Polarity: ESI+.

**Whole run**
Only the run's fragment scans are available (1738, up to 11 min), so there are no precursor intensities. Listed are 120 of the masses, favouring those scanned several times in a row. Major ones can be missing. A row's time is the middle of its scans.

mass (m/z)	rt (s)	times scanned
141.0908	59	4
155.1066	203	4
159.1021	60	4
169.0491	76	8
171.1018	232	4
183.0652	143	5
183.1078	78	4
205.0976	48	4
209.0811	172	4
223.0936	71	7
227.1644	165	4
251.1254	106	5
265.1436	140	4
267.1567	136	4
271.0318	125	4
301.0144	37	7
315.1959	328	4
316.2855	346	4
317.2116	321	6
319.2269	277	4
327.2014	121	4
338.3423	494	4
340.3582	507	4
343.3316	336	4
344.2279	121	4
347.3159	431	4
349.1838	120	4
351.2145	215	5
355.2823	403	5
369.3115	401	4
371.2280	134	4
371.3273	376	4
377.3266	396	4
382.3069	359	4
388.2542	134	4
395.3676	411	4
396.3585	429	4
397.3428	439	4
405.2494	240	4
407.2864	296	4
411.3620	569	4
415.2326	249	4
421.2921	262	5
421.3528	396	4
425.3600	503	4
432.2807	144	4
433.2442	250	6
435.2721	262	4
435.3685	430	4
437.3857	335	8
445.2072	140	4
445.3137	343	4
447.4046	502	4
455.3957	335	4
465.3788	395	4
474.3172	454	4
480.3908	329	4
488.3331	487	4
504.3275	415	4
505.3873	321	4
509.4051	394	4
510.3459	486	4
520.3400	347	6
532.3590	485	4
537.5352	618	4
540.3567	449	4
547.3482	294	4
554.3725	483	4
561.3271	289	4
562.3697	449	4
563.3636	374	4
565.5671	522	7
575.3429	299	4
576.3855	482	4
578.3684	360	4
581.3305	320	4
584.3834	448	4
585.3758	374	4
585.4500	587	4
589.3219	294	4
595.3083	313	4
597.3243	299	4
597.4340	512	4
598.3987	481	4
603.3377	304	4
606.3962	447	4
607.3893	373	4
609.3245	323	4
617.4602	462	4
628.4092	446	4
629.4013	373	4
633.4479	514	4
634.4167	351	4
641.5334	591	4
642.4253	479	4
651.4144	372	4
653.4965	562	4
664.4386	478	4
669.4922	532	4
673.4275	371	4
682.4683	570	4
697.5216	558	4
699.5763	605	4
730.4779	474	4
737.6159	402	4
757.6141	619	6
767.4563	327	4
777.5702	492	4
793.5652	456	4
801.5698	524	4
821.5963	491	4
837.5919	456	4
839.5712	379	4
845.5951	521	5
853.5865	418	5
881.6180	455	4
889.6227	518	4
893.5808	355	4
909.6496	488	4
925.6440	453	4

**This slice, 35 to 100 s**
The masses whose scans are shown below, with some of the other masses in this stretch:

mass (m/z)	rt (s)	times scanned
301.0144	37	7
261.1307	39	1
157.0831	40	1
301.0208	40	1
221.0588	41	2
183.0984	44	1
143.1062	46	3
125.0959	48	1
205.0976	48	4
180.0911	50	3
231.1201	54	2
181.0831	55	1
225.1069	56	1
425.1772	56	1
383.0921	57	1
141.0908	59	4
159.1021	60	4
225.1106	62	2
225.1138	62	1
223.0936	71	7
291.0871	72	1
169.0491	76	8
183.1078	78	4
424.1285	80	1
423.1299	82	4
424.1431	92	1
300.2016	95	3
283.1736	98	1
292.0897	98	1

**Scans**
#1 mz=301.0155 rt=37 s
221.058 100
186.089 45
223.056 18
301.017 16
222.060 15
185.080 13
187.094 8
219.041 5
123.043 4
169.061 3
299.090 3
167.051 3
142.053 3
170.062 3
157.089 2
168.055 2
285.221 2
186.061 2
Ranked ion formulas (unconfirmed): C10H10ClN4O3S+ 0.12. Mass differences fit SO3 to 221.058.

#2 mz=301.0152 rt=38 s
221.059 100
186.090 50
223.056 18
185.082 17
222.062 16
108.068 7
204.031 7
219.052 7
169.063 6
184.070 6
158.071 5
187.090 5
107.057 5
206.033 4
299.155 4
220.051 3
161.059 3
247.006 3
Ranked ion formulas (unconfirmed): C10H10ClN4O3S+ 0.17. Mass differences fit SO3 to 221.059.

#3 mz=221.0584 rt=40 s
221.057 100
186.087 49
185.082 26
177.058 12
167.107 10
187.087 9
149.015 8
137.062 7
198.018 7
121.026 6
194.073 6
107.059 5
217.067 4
Composition C10H10ClN4+; not identified further. This scan alone may not settle the call.

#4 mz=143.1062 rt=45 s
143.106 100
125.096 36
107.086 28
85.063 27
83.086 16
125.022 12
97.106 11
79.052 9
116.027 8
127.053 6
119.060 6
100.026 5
Composition C8H15O2+; not identified further. This scan alone may not settle the call.

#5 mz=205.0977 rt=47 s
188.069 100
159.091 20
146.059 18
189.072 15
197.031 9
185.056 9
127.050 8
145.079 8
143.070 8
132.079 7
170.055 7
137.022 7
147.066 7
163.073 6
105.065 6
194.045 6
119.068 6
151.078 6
Composition C11H13N2O2+; not identified further. This scan alone may not settle the call.

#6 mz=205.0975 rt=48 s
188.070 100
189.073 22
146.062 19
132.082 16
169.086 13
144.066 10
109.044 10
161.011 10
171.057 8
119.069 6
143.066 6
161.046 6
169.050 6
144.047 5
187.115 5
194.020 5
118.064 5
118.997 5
[M+H]+ of C11H12N2O2, probably Tryptophan, NC(Cc1c[nH]c2ccccc12)C(=O)O. Class: Indoles and derivatives. This scan alone may not settle the call.
Peak assignments: 118.064 C8H8N+ (*c1c[nH]c2ccccc12); 188.070 C11H10NO2+ (NH3 lost)
Possible structures for C11H12N2O2 [M+H]+ (probability): Tryptophan, NC(Cc1c[nH]c2ccccc12)C(=O)O 87%; none of these 13%

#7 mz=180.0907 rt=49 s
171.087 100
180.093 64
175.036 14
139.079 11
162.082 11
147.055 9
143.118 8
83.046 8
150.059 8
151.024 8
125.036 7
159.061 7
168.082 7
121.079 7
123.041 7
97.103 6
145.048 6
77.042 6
Unassigned.

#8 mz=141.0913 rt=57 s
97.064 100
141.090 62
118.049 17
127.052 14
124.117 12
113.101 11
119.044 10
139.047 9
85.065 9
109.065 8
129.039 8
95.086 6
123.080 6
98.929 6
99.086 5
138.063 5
Composition C8H13O2+; not identified further. This scan alone may not settle the call.
Peak assignments: 85.065 C5H9O+ (C3H4O lost); 95.086 C7H11+ (CH2O2 lost); 97.064 C6H9O+ (C2H4O lost); 109.065 C7H9O+ (CH4O lost); 123.080 C8H11O+ (H2O lost); 141.090 C8H13O2+ precursor

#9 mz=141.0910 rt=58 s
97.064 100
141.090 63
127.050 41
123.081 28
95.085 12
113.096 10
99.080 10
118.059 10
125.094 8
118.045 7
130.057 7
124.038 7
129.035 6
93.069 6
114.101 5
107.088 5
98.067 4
Composition C8H13O2+; not identified further. This scan alone may not settle the call.
Peak assignments: 95.085 C7H11+ (CH2O2 lost); 97.064 C6H9O+ (C2H4O lost); 99.080 C6H11O+ (C2H2O lost); 113.096 C7H13O+ (CO lost); 123.081 C8H11O+ (H2O lost); 141.090 C8H13O2+ precursor

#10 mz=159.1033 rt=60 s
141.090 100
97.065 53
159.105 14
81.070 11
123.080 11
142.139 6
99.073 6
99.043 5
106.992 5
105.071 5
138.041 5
By mass alone: 97.065 C6H9O+, 81.070 C6H9+.

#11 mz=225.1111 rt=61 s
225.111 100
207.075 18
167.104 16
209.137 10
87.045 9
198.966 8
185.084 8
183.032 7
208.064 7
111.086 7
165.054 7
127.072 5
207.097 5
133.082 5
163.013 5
Tentative composition C12H17O4+. This scan alone may not settle the call.

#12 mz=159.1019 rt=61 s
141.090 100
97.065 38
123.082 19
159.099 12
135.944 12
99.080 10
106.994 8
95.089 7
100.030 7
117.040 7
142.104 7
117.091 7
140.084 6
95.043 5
Ion C8H15O3+, likely [M+H]+ of C8H14O3; structure open. This scan alone may not settle the call.
Peak assignments: 97.065 C6H9O+ (C2H6O2 lost); 99.080 C6H11O+ (C2H4O2 lost); 117.091 C6H13O2+ (C2H2O lost); 141.090 C8H13O2+ (H2O lost)

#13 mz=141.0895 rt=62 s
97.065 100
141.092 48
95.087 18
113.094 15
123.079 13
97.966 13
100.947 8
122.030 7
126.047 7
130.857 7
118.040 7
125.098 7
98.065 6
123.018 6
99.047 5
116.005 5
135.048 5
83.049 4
Elutes with scan 12, and the two masses fit one molecule, C8H14O3, as [M+H]+ there and [M+H-H2O]+ here. From this scan alone: Mass differences fit H2O to 123.079, CO to 113.094. By mass alone: 97.065 C6H9O+.

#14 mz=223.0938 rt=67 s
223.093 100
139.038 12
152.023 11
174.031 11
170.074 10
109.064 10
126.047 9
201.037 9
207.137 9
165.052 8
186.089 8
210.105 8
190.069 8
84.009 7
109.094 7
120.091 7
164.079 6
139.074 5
Tentative composition C10H16NaO4+. This scan alone may not settle the call.

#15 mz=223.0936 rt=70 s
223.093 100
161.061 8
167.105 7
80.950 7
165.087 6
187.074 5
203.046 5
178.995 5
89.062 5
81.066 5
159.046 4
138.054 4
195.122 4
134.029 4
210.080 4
Tentative composition C10H16NaO4+. This scan alone may not settle the call.

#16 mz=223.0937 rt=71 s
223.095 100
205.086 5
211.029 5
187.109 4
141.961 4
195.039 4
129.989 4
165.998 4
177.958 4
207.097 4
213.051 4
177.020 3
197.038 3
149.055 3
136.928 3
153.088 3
Tentative composition C10H16NaO4+. This scan alone may not settle the call.

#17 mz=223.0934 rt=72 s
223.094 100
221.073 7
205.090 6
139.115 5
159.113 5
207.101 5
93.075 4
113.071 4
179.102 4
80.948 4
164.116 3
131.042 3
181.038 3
Tentative composition C10H16NaO4+. This scan alone may not settle the call.

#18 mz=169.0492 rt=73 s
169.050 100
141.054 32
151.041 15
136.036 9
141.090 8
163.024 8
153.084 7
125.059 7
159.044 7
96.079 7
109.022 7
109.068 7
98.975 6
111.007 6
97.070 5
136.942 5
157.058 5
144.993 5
Tentative composition C8H9O4+.

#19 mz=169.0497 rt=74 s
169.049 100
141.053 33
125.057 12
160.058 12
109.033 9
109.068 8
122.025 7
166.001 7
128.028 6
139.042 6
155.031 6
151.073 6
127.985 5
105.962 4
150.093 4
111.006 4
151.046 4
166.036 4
Composition C8H9O4+; not identified further. This scan alone may not settle the call.

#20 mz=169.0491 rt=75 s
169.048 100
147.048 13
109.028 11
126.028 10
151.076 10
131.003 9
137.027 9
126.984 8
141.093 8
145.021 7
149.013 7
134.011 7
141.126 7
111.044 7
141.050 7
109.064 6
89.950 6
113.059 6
Composition C8H9O4+; not identified further. This scan alone may not settle the call.

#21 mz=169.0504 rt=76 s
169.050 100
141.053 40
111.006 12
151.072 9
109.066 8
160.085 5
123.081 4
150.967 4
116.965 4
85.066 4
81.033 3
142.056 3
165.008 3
Tentative composition C8H9O4+. This scan alone may not settle the call.

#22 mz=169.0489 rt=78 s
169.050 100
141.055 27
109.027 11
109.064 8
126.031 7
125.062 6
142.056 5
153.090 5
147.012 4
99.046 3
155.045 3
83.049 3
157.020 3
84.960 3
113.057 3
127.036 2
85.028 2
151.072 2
Ion C8H9O4+, likely [M+H]+ of C8H8O4; structure open. This scan alone may not settle the call.
Peak assignments: 83.049 C5H7O+ (C3H2O3 lost); 85.028 C4H5O2+ (C4H4O2 lost); 126.031 C6H6O3+•; 141.055 C7H9O3+ (CO lost); 169.050 C8H9O4+ precursor
Possible structures for C8H8O4 [M+H]+ (probability): 2,6-Dimethoxyquinone, COC1=CC(=O)C=C(OC)C1=O 16%; 2,5-Dimethoxy-1,4-benzoquinone, COC1=CC(=O)C(OC)=CC1=O 12%; 4,5-dimethoxycyclohexa-3,5-diene-1,2-dione, COC1=CC(=O)C(=O)C=C1OC 5%; 3,5-dimethoxycyclohexa-3,5-diene-1,2-dione, COC1=CC(=O)C(=O)C(OC)=C1 3%; none of these 64%

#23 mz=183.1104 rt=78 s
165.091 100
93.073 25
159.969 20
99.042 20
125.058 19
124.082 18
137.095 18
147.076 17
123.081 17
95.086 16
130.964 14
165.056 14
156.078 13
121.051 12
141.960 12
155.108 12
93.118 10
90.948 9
Unassigned.

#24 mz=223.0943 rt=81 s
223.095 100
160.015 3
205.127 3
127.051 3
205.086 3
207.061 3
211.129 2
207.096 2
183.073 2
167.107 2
Composition C10H16NaO4+; not identified further. This scan alone may not settle the call.

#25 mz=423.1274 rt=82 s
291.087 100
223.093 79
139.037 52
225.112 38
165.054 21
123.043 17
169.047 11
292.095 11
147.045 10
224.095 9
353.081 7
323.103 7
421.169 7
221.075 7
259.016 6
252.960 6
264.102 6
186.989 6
[M+H]+ of C20H22O10; probably OCC1OC(Oc2cc(O)c3c(c2)OC(c2ccc(O)c(O)c2)C(O)C3)C(O)C1O or a near isomer.
Peak assignments: 123.043 C7H7O2+; 147.045 C9H7O2+; 165.054 C9H9O3+; 225.112 C12H17O4+; 291.087 C15H15O6+; 292.095 C15H16O6+•

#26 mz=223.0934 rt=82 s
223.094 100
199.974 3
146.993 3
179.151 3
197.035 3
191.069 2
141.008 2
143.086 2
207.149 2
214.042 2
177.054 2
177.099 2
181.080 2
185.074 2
Tentative composition C10H16NaO4+. This scan alone may not settle the call.

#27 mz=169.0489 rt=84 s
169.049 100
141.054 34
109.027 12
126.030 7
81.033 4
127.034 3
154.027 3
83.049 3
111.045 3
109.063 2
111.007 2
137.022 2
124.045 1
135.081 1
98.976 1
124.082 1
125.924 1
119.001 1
[M+H]+ of C8H8O4; best candidate, uncertain: 2,6-Dimethoxyquinone, COC1=CC(=O)C=C(OC)C1=O. This scan alone may not settle the call.
Peak assignments: 81.033 C5H5O+ (C3H4O3 lost); 83.049 C5H7O+ (C3H2O3 lost); 111.007 C5H3O3+ (C3H6O lost); 126.030 C6H6O3+•; 141.054 C7H9O3+ (CO lost); 169.049 C8H9O4+ precursor
Possible structures for C8H8O4 [M+H]+ (probability): 2,6-Dimethoxyquinone, COC1=CC(=O)C=C(OC)C1=O 68%; 2,5-Dimethoxy-1,4-benzoquinone, COC1=CC(=O)C(OC)=CC1=O 7%; 3,5-dimethoxycyclohexa-3,5-diene-1,2-dione, COC1=CC(=O)C(=O)C(OC)=C1 3%; 4,5-dimethoxycyclohexa-3,5-diene-1,2-dione, COC1=CC(=O)C(=O)C=C1OC 3%; none of these 19%

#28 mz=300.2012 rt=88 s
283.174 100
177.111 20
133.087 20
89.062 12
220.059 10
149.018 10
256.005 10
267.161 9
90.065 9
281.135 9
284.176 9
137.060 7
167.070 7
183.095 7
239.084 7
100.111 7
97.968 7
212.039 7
[M+NH4]+ of C12H26O7; best candidate, uncertain: Hexaethylene glycol, OCCOCCOCCOCCOCCOCCO. This scan alone may not settle the call.
Peak assignments: 137.060 C8H9O2+; 283.174 C12H27O7+ (NH3 lost)
Possible structures for C12H26O7 [M+NH4]+ (probability): Hexaethylene glycol, OCCOCCOCCOCCOCCOCCO 54%; none of these 46%

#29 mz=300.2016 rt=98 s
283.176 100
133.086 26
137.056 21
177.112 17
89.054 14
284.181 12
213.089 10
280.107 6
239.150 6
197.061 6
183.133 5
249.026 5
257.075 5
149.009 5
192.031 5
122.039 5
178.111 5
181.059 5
Tentative composition C12H30NO7+. This scan alone may not settle the call.

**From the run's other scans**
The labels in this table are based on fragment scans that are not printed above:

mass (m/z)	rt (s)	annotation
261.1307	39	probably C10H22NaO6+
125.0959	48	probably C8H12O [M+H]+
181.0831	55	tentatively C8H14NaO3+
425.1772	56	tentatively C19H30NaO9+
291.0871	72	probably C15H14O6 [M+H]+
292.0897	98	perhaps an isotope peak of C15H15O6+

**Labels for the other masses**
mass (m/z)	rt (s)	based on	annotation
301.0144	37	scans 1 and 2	unassigned
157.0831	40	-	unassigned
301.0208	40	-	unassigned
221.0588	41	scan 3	probably C10H10ClN4+
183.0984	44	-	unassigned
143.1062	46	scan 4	probably C8H15O2+
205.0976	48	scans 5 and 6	likely Tryptophan, C11H12N2O2 [M+H]+
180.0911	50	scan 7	unassigned
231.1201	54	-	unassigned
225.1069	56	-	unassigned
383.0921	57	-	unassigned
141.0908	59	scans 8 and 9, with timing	probably [M+H-H2O]+ of the molecule that gives 159.1021 (C8H14O3)
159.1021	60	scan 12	probably C8H14O3 [M+H]+
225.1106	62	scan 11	tentatively C12H17O4+
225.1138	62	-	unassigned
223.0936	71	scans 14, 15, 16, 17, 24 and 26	tentatively C10H16NaO4+
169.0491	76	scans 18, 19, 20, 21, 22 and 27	tentatively 2,6-Dimethoxyquinone, C8H8O4 [M+H]+
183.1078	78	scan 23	unassigned
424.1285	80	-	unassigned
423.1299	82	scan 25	likely OCC1OC(Oc2cc(O)c3c(c2)OC(c2ccc(O)c(O)c2)C(O)C3)C(O)C1O or an isomer, C20H22O10 [M+H]+
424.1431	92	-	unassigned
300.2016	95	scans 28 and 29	tentatively Hexaethylene glycol, C12H26O7 [M+NH4]+, usually a lab contaminant
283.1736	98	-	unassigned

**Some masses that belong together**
- At 60 s, 2 masses probably come from one molecule, C8H14O3: 159.1021 [M+H]+ and 141.0908 [M+H-H2O]+.